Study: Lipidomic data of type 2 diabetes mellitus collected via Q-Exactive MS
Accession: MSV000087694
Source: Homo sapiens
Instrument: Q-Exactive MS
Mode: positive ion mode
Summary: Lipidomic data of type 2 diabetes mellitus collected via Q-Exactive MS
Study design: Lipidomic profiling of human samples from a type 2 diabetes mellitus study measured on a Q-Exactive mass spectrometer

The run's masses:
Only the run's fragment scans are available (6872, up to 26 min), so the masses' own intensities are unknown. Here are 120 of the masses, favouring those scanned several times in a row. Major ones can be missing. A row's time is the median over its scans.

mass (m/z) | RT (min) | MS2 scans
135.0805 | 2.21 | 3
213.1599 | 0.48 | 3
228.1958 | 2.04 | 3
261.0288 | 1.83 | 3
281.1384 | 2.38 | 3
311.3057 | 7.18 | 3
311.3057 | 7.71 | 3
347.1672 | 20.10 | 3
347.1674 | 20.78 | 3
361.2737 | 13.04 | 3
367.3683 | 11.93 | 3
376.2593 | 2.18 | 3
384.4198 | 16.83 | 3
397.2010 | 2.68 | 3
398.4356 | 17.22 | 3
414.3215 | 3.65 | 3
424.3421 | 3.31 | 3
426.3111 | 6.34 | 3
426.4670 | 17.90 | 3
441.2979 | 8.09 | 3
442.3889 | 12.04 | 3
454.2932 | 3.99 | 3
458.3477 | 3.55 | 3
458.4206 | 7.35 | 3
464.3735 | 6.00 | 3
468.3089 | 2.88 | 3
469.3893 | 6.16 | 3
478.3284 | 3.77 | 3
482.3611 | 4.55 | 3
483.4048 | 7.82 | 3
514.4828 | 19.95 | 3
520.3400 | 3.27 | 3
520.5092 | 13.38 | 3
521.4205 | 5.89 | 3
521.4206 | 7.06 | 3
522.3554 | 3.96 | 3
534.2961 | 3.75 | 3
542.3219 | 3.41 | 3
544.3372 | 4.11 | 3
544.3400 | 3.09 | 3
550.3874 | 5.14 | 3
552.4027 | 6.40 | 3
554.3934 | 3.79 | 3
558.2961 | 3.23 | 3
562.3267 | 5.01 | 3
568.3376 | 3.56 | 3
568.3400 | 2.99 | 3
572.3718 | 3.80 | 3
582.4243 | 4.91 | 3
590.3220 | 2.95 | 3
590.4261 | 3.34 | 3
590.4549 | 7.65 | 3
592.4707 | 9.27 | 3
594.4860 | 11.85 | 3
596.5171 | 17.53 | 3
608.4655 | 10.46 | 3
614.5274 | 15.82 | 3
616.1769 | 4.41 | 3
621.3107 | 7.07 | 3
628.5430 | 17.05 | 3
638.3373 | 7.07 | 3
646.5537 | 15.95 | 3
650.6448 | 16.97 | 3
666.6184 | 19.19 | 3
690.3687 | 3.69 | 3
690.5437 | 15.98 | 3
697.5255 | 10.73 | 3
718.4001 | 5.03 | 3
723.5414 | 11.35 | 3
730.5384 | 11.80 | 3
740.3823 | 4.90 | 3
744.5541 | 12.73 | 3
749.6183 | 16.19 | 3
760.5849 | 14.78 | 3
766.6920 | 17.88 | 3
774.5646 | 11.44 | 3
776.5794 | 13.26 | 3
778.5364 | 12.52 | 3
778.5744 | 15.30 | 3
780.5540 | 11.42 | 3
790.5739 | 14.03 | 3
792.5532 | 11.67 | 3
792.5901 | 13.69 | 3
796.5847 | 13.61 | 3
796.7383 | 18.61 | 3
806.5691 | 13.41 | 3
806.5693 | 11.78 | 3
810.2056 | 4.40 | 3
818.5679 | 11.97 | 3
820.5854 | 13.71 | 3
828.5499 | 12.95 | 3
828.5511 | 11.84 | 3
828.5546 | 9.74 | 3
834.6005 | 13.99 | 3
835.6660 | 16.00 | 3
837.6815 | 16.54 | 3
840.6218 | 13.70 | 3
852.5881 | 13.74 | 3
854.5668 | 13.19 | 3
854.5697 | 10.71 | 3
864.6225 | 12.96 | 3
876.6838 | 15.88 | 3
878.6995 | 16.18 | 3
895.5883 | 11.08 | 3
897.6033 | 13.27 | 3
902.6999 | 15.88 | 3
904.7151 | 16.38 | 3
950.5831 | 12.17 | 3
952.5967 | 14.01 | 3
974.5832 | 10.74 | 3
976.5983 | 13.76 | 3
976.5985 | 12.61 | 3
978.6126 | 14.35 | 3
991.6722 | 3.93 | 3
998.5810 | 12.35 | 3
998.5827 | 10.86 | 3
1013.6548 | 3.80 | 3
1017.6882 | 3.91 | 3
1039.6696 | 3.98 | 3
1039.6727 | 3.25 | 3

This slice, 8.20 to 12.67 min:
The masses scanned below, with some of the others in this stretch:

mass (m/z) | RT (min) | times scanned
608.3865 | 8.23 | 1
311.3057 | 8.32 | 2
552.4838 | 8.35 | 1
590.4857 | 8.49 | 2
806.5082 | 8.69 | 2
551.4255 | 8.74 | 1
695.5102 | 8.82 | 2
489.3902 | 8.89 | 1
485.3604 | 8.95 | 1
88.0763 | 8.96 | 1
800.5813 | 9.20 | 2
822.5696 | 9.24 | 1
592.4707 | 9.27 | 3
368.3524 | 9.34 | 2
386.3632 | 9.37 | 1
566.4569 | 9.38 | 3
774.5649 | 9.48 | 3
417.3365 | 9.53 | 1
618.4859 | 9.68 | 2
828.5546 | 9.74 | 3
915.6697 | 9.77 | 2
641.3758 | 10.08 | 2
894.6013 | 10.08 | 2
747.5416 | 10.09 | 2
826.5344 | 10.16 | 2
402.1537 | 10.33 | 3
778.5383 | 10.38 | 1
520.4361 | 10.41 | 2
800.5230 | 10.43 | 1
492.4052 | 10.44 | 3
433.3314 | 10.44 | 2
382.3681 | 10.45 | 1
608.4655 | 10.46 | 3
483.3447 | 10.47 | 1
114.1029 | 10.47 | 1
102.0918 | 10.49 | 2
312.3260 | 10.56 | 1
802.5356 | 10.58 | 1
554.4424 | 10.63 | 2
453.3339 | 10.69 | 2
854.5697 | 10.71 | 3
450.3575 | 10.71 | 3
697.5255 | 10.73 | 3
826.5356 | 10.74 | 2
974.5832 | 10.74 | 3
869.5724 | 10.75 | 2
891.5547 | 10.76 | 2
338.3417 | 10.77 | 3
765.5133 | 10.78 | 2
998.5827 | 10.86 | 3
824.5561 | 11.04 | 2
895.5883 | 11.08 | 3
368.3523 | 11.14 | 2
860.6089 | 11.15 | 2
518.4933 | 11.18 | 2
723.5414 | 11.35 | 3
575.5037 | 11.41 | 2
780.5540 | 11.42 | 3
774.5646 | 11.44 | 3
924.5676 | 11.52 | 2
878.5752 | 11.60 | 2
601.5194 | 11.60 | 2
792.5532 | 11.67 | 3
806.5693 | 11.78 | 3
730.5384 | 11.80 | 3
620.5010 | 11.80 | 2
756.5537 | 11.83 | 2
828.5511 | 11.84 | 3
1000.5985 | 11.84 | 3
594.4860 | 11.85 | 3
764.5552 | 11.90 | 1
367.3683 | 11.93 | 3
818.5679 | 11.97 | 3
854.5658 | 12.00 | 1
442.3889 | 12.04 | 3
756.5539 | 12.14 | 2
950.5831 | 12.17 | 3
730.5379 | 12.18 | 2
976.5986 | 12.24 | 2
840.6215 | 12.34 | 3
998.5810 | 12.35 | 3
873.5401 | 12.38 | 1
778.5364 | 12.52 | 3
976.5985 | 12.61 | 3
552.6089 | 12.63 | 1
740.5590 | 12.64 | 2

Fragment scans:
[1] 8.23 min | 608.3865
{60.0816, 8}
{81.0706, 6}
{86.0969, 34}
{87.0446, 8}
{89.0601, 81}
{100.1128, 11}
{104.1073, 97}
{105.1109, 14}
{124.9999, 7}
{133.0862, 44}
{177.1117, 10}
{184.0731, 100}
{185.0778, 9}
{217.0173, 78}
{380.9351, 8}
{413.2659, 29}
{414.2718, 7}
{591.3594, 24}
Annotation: Low-mass fragments fit 133.0862 C6H13O3+, 104.1073 C5H14NO+, 100.1128 C6H14N+, 89.0601 C4H9O2+, 87.0446 C4H7O2+, 86.0969 C5H12N+, 81.0706 C6H9+.

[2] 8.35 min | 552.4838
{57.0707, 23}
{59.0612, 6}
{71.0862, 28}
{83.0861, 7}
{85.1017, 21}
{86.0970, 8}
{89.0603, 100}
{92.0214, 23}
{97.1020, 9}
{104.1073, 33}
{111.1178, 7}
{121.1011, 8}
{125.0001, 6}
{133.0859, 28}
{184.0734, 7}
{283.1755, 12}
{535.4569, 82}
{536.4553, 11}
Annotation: The ion is C30H66NO7+. (p = 0.91). Likely class: Organooxygen compounds.
Fragment ions:
- 536.4553 = C29H62NO7+ (loss of CH4)
- 535.4569 = C30H63O7+ (loss of NH3)
- 283.1755 = C12H27O7+
- 121.1011 = C9H13+
- 111.1178 = C8H15+
- 97.1020 = C7H13+
- 85.1017 = C6H13+
- 83.0861 = C6H11+
- 71.0862 = C5H11+
- 57.0707 = C4H9+

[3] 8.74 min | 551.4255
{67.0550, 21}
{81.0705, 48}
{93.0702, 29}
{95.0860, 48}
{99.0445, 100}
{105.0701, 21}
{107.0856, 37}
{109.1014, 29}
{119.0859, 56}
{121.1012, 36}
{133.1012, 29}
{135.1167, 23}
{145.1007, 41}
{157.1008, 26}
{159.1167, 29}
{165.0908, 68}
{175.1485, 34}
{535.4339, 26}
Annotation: Low-mass fragments fit 135.1167 C10H15+, 133.1012 C10H13+, 121.1012 C9H13+, 119.0859 C9H11+, 109.1014 C8H13+, 107.0856 C8H11+, 105.0701 C8H9+, 99.0445 C5H7O2+, 95.0860 C7H11+, 93.0702 C7H9+, 81.0705 C6H9+, 67.0550 C5H7+.

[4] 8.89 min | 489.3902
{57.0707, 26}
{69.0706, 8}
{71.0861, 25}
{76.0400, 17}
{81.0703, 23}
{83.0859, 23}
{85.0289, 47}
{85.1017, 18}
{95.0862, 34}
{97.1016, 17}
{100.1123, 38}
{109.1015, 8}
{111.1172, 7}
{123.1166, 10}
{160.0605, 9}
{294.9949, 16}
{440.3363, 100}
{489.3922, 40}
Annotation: Low-mass fragments fit 111.1172 C8H15+, 109.1015 C8H13+, 100.1123 C6H14N+, 97.1016 C7H13+, 95.0862 C7H11+, 85.1017 C6H13+, 85.0289 C4H5O2+, 83.0859 C6H11+, 81.0703 C6H9+, 76.0400 C2H6NO2+, 71.0861 C5H11+, 69.0706 C5H9+.

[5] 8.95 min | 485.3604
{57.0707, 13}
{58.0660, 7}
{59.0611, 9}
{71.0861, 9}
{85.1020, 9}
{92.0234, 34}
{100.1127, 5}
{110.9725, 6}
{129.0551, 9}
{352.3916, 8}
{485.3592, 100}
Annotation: Low-mass fragments fit 129.0551 C6H9O3+, 100.1127 C6H14N+, 85.1020 C6H13+, 71.0861 C5H11+, 59.0611 C2H7N2+, 57.0707 C4H9+.

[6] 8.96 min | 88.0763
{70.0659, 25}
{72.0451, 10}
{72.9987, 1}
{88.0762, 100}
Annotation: C4H10NO+; most likely C4H9NO as [M+H]+. No structure assigned. (p = 0.83).
Fragment ions:
- 88.0762 = precursor
- 72.0451 = C3H6NO+ (loss of CH4)
- 70.0659 = C4H8N+ (loss of H2O)

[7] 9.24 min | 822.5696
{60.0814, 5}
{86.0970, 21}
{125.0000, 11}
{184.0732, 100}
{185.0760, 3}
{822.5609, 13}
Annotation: Low-mass fragments fit 86.0970 C5H12N+, 60.0814 C3H10N+.

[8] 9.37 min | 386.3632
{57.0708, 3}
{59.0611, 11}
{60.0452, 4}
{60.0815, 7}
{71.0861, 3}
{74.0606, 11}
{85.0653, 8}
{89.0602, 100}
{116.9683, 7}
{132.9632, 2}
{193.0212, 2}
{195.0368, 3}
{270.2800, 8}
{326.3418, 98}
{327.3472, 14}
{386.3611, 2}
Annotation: The ion is C23H48NO3+. (p = 0.95).
Fragment ions:
- 386.3611 = precursor
- 326.3418 = C21H44NO+ (loss of C2H4O2)
- 270.2800 = C17H36NO+
- 85.0653 = C5H9O+
- 74.0606 = C3H8NO+
- 60.0815 = C3H10N+

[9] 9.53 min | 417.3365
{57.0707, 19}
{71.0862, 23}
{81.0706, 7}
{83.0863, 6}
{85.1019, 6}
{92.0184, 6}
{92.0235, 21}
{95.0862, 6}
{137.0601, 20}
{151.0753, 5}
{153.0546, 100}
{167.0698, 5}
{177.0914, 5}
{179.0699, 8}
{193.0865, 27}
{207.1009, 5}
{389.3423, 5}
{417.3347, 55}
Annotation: Formula candidates: C27H45O3+, score 0.87. Under C27H45O3+: fragment formulas: 389.3423 C26H45O2+, 193.0865 C11H13O3+, 179.0699 C10H11O3+, 177.0914 C11H13O2+, 153.0546 C8H9O3+, 151.0753 C9H11O2+, 137.0601 C8H9O2+, 95.0862 C7H11+, 85.1019 C6H13+, 83.0863 C6H11+, 81.0706 C6H9+, 71.0862 C5H11+, 57.0707 C4H9+.

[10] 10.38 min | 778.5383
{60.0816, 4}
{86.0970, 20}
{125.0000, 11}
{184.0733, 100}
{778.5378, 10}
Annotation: phosphatidylcholine; PC 36:6; C44H76NO8P; [M+H]+. Sum composition; the individual chains are not resolved.
Fragment ions:
- 778.5378 = precursor
- 184.0733 = C5H15NO4P+
- 125.0000 = C2H6O4P+
- 86.0970 = C5H12N+

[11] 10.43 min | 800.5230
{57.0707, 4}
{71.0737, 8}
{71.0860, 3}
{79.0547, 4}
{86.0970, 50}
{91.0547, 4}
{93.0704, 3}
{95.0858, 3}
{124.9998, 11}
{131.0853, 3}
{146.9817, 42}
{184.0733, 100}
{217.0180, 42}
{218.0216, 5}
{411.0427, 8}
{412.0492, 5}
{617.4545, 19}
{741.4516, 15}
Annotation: Appears at about the same time as scan 10, and together they fit one molecule, C44H76NO8P, as [M+H]+ there and [M+Na]+ here. The ion is then C44H76NNaO8P+.
Fragment ions:
- 741.4516 = C41H67NaO8P+ (loss of C3H9N)
- 146.9817 = C2H5NaO4P+
- 91.0547 = C7H7+
- 86.0970 = C5H12N+
- 57.0707 = C4H9+

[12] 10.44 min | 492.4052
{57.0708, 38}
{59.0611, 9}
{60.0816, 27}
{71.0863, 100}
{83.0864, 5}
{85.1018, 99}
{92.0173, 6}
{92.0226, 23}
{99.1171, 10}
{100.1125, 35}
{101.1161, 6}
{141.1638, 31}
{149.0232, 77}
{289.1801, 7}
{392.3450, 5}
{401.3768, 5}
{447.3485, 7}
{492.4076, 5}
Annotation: Tentative composition C30H54NO4+. (p = 0.82). Likely class: Benzene and substituted derivatives.
Fragment ions:
- 492.4076 = precursor
- 447.3485 = C28H47O4+ (loss of C2H7N)
- 149.0232 = C8H5O3+
- 141.1638 = C10H21+
- 99.1171 = C7H15+
- 85.1018 = C6H13+
- 83.0864 = C6H11+
- 71.0863 = C5H11+
- 57.0708 = C4H9+

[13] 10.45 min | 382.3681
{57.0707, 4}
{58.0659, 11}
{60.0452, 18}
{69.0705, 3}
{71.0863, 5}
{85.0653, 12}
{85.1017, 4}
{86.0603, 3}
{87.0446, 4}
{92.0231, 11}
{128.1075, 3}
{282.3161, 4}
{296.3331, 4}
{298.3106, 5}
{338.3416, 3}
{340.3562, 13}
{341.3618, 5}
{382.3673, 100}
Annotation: Tentative composition C24H48NO2+. (p = 0.84).
Fragment ions:
- 382.3673 = precursor
- 298.3106 = C19H40NO+ (loss of C5H8O)
- 296.3331 = C20H42N+ (loss of C4H6O2)
- 282.3161 = C19H40N+
- 128.1075 = C7H14NO+
- 87.0446 = C4H7O2+
- 86.0603 = C4H8NO+
- 85.1017 = C6H13+
- 85.0653 = C5H9O+
- 71.0863 = C5H11+
- 69.0705 = C5H9+
- 60.0452 = C2H6NO+
- 58.0659 = C3H8N+
- 57.0707 = C4H9+

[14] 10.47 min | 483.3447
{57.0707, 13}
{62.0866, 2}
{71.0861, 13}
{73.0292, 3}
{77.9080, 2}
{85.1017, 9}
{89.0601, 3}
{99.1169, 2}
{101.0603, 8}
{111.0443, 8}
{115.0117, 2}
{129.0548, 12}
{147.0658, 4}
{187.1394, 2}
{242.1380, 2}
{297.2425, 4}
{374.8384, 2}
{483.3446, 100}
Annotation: C29H48NaO4+; most likely C29H48O4 as [M+Na]+. No structure assigned. (p = 0.87). Likely class: Benzene and substituted derivatives. This ion alone may not settle the call.
Fragment ions:
- 483.3446 = precursor
- 297.2425 = C18H33O3+
- 147.0658 = C6H11O4+
- 129.0548 = C6H9O3+
- 111.0443 = C6H7O2+
- 101.0603 = C5H9O2+
- 99.1169 = C7H15+
- 85.1017 = C6H13+
- 73.0292 = C3H5O2+
- 71.0861 = C5H11+
- 57.0707 = C4H9+

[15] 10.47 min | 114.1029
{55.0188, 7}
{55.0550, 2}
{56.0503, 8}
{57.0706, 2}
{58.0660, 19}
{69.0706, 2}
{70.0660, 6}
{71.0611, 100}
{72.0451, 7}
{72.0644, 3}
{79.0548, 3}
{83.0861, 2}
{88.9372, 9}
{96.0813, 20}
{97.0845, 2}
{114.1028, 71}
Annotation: C5H12N3+; most likely C5H11N3 as [M+H]+. No structure assigned. (p = 0.73).
Fragment ions:
- 114.1028 = precursor
- 71.0611 = C3H7N2+ (loss of C2H5N)
- 70.0660 = C4H8N+ (loss of CH4N2)
- 58.0660 = C3H8N+ (loss of C2H4N2)
- 56.0503 = C3H6N+ (loss of C2H6N2)

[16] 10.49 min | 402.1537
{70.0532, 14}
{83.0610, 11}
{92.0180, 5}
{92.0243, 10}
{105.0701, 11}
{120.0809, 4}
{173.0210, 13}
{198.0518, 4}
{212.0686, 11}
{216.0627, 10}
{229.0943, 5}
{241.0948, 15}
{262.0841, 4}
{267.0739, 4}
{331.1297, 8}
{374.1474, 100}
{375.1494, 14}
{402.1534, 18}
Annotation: Low-mass fragments fit 105.0701 C8H9+, 92.0243 C4H2N3+, 83.0610 C4H7N2+.

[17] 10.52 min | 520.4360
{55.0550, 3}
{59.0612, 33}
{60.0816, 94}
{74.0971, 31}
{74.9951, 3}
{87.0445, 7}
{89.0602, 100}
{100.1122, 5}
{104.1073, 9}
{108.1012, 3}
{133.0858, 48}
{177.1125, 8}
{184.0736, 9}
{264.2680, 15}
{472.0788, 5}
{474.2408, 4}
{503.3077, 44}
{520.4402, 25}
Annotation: Tentative composition C32H58NO4+. The call may need more than this one scan. (p = 0.55).
Fragment ions:
- 520.4402 = precursor
- 87.0445 = C4H7O2+

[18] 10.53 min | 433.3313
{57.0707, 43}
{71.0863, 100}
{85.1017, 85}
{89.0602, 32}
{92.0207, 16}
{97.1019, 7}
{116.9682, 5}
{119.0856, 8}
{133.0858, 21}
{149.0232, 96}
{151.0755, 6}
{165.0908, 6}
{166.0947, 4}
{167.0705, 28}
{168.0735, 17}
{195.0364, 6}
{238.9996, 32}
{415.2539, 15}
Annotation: C27H45O4+; most likely C27H44O4 as [M+H]+. No structure assigned. (p = 0.86). Likely class: Benzene and substituted derivatives.
Fragment ions:
- 167.0705 = C9H11O3+
- 165.0908 = C10H13O2+
- 151.0755 = C9H11O2+
- 149.0232 = C8H5O3+
- 119.0856 = C9H11+
- 97.1019 = C7H13+
- 85.1017 = C6H13+
- 71.0863 = C5H11+
- 57.0707 = C4H9+
Structure candidates for C27H44O4 [M+H]+, most likely first:
- 0.14 CC(C)CCCCCCCOC(=O)c1ccccc1C(=O)OCCCCCCC(C)C
- 0.09 2-O-decyl 1-O-nonyl benzene-1,2-dicarboxylate, CCCCCCCCCCOC(=O)c1ccccc1C(=O)OCCCCCCCCC
- 0.77 not listed

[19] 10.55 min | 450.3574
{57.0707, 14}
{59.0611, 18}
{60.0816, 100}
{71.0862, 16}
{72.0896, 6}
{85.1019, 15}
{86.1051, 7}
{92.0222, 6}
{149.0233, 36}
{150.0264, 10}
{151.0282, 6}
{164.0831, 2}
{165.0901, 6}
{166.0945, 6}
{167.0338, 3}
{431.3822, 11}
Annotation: Tentative composition C27H48NO4+. This ion alone may not settle the call. (p = 0.81).
Fragment ions:
- 149.0233 = C8H5O3+
- 85.1019 = C6H13+
- 71.0862 = C5H11+
- 57.0707 = C4H9+

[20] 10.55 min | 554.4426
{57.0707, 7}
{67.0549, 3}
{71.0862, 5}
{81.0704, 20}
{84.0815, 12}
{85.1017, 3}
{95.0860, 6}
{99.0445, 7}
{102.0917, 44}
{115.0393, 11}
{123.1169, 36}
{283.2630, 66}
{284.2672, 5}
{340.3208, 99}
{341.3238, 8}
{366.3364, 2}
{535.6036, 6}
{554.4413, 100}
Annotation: The ion is C32H60NO6+.

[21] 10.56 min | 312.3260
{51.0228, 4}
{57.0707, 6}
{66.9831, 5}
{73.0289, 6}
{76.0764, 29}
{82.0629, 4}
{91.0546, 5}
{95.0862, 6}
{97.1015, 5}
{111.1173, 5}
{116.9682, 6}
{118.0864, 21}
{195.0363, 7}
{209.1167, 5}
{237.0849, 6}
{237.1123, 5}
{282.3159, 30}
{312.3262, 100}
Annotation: The ion is C20H42NO+. A better scan would help confirm this. (p = 0.91).
Fragment ions:
- 312.3262 = precursor
- 282.3159 = C19H40N+ (loss of CH2O)
- 111.1173 = C8H15+
- 97.1015 = C7H13+
- 95.0862 = C7H11+
- 76.0764 = C3H10NO+
- 57.0707 = C4H9+
- 51.0228 = C4H3+

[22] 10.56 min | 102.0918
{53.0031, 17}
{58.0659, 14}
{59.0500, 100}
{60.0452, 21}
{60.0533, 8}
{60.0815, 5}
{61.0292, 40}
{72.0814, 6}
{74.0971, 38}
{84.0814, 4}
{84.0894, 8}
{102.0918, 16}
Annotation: Tentative composition C5H12NO+. May be an in-source fragment. (p = 0.90).
Fragment ions:
- 102.0918 = precursor
- 74.0971 = C4H12N+ (loss of CO)
- 72.0814 = C4H10N+ (loss of CH2O)
- 60.0815 = C3H10N+ (loss of C2H2O)
- 60.0452 = C2H6NO+ (loss of C3H6)
- 59.0500 = C3H7O+ (loss of C2H5N)
- 58.0659 = C3H8N+ (loss of C2H4O)

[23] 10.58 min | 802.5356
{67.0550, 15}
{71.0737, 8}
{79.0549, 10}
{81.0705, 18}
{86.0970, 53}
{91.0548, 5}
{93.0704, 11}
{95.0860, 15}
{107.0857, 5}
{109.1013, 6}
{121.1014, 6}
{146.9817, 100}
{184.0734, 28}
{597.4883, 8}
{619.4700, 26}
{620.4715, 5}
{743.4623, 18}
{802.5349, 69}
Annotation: The ion is C44H78NNaO8P+. (p = 0.97). Likely class: Glycerophospholipids.
Fragment ions:
- 802.5349 = precursor
- 743.4623 = C41H69NaO8P+ (loss of C3H9N)
- 146.9817 = C2H5NaO4P+
- 121.1014 = C9H13+
- 109.1013 = C8H13+
- 107.0857 = C8H11+
- 95.0860 = C7H11+
- 93.0704 = C7H9+
- 91.0548 = C7H7+
- 86.0970 = C5H12N+
- 81.0705 = C6H9+
- 79.0549 = C6H7+
- 67.0550 = C5H7+

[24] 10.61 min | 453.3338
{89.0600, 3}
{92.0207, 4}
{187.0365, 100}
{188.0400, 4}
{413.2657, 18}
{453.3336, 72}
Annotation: C28H46NaO3+; most likely C28H46O3 as [M+Na]+. No structure assigned. This ion alone may not settle the call. (p = 0.71).
Fragment ions:
- 453.3336 = precursor
- 187.0365 = C9H8NaO3+

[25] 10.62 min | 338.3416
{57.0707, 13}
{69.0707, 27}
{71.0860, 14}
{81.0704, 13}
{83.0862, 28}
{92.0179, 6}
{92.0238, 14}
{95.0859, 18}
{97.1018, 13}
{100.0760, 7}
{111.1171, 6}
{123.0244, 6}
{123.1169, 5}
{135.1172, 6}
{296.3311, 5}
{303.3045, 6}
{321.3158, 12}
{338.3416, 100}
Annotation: A weak lead: FA 22:1 amide, C22H43NO, [M+H]+. (p = 0.55).
Fragment ions:
- 338.3416 = precursor
- 321.3158 = C22H41O+ (loss of NH3)
- 135.1172 = C10H15+
- 123.1169 = C9H15+
- 111.1171 = C8H15+
- 100.0760 = C5H10NO+
- 97.1018 = C7H13+
- 95.0859 = C7H11+
- 83.0862 = C6H11+
- 81.0704 = C6H9+
- 71.0860 = C5H11+
- 69.0707 = C5H9+
- 57.0707 = C4H9+

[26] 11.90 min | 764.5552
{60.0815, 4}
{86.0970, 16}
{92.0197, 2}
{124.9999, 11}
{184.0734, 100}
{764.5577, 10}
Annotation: Likely the lipid PC O-36:6 (C44H78NO7P, [M+H]+). (p = 0.89).
Fragment ions:
- 764.5577 = precursor
- 184.0734 = C5H15NO4P+
- 124.9999 = C2H6O4P+
- 86.0970 = C5H12N+
- 60.0815 = C3H10N+

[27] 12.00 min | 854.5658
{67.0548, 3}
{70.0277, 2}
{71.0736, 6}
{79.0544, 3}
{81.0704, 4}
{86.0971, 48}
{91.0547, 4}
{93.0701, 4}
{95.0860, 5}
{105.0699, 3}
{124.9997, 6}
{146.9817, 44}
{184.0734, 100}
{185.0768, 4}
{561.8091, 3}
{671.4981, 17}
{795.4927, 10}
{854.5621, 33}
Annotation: Tentative composition C48H82NNaO8P+. This ion alone may not settle the call. (p = 0.74).
Fragment ions:
- 854.5621 = precursor
- 146.9817 = C2H5NaO4P+
- 95.0860 = C7H11+
- 93.0701 = C7H9+
- 86.0971 = C5H12N+

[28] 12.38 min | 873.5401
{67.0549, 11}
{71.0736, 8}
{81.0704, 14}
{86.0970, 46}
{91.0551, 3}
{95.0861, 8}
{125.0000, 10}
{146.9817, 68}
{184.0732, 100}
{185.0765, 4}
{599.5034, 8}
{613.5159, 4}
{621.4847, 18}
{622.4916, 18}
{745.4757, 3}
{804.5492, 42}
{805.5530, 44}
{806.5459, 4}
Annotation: Low-mass fragments fit 95.0861 C7H11+, 86.0970 C5H12N+, 81.0704 C6H9+, 67.0549 C5H7+.

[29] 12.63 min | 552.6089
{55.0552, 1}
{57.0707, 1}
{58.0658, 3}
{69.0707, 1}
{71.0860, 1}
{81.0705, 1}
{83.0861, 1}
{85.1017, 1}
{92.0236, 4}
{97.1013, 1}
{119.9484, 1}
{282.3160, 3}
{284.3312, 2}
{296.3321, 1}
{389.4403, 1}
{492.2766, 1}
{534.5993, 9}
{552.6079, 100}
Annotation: C37H78NO+; most likely C37H77NO as [M+H]+. No structure assigned. (p = 0.84).
Fragment ions:
- 552.6079 = precursor
- 534.5993 = C37H76N+ (loss of H2O)
- 296.3321 = C20H42N+
- 284.3312 = C19H42N+
- 282.3160 = C19H40N+
- 97.1013 = C7H13+
- 85.1017 = C6H13+
- 83.0861 = C6H11+
- 81.0705 = C6H9+
- 71.0860 = C5H11+
- 69.0707 = C5H9+
- 58.0658 = C3H8N+
- 57.0707 = C4H9+
- 55.0552 = C4H7+
Structure candidates for C37H77NO [M+H]+, most likely first:
- 0.12 CCCCCCCCCCCCCCCCCCN(C)CC(O)CCCCCCCCCCCCCCCC (in silico)
- 0.88 not listed

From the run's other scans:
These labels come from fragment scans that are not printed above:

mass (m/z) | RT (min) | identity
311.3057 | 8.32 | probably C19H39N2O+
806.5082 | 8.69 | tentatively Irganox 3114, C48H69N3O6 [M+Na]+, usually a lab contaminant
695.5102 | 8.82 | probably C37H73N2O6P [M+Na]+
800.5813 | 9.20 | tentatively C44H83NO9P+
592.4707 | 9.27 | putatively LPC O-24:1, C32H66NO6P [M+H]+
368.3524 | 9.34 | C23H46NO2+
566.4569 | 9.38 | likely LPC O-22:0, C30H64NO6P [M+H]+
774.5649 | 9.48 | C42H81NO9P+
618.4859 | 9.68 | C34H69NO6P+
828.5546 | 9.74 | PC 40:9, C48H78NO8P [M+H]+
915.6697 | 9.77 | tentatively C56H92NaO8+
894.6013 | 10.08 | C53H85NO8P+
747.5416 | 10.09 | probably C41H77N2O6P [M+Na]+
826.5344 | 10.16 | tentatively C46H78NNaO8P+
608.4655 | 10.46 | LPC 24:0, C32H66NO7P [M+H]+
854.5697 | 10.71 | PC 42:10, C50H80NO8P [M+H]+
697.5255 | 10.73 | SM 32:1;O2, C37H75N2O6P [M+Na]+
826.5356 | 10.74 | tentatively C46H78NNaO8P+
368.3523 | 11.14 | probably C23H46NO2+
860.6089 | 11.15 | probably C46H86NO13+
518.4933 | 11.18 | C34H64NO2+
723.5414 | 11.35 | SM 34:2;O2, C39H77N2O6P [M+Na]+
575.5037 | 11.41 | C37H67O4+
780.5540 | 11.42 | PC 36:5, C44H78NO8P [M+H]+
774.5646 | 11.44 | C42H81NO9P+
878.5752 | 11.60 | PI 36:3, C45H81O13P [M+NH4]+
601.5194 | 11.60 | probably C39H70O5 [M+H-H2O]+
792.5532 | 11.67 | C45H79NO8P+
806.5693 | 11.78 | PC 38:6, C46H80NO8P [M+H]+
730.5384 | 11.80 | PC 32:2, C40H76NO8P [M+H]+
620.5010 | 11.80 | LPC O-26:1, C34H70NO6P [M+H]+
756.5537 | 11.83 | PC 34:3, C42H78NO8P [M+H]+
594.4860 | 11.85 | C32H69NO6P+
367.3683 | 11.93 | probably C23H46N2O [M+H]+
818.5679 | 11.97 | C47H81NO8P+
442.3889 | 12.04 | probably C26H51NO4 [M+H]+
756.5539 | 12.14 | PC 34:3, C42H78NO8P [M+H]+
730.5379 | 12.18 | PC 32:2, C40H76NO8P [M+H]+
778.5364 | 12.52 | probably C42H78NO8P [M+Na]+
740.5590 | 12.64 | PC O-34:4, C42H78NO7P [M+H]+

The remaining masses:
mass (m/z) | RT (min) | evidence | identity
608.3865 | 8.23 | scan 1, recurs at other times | unassigned (perhaps background, or a peak's tail)
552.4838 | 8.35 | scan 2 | C30H66NO7+
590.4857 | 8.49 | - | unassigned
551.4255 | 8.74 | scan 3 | unassigned
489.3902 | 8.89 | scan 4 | unassigned
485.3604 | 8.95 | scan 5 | unassigned
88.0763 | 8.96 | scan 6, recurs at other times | probably C4H9NO [M+H]+ (perhaps background, or a peak's tail)
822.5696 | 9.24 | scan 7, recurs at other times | unassigned (perhaps background, or a peak's tail)
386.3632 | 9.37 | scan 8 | C23H48NO3+
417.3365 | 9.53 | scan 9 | unassigned
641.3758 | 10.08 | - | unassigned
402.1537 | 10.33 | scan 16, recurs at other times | unassigned (perhaps background, or a peak's tail)
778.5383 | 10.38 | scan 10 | PC 36:6, C44H76NO8P [M+H]+
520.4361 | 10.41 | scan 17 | tentatively C32H58NO4+
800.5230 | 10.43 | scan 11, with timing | probably [M+Na]+ of the molecule that gives 778.5383 (PC 36:6)
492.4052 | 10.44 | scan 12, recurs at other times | tentatively C30H54NO4+ (perhaps background, or a peak's tail)
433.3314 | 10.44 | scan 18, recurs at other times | probably C27H44O4 [M+H]+ (perhaps background, or a peak's tail)
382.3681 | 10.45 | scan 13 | tentatively C24H48NO2+
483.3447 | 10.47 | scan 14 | probably C29H48O4 [M+Na]+
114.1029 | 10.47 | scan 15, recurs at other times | probably C5H11N3 [M+H]+ (perhaps background, or a peak's tail)
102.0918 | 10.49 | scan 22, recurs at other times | tentatively C5H12NO+ (perhaps background, or a peak's tail)
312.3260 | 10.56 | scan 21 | probably C20H42NO+
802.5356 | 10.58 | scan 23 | C44H78NNaO8P+
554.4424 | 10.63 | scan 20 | probably C32H60NO6+
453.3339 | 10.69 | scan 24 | probably C28H46O3 [M+Na]+
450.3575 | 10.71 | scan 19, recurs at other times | tentatively C27H48NO4+ (perhaps background, or a peak's tail)
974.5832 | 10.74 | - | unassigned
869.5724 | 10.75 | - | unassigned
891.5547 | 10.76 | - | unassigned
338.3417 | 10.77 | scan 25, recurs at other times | tentatively FA 22:1 amide, C22H43NO [M+H]+, usually a lab contaminant (perhaps background, or a peak's tail)
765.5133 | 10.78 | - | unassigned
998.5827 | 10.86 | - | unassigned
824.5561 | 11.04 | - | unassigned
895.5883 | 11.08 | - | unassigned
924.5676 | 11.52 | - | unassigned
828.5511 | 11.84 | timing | probably [M+Na]+ of the molecule that gives 806.5693 (PC 38:6)
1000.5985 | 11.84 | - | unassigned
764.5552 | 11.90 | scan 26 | likely PC O-36:6, C44H78NO7P [M+H]+
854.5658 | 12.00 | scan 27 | tentatively C48H82NNaO8P+
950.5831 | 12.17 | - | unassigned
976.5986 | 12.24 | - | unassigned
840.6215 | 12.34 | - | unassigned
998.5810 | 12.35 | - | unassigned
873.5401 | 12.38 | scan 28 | unassigned
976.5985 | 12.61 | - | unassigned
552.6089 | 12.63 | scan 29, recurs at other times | probably C37H77NO [M+H]+ (perhaps background, or a peak's tail)

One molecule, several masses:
- At 10.38 min, 2 masses probably come from one molecule, PC 36:6 (C44H76NO8P): 778.5383 [M+H]+ and 800.5230 [M+Na]+.
- At 11.78 min, 2 masses probably come from one molecule, PC 38:6 (C46H80NO8P): 806.5693 [M+H]+ and 828.5511 [M+Na]+.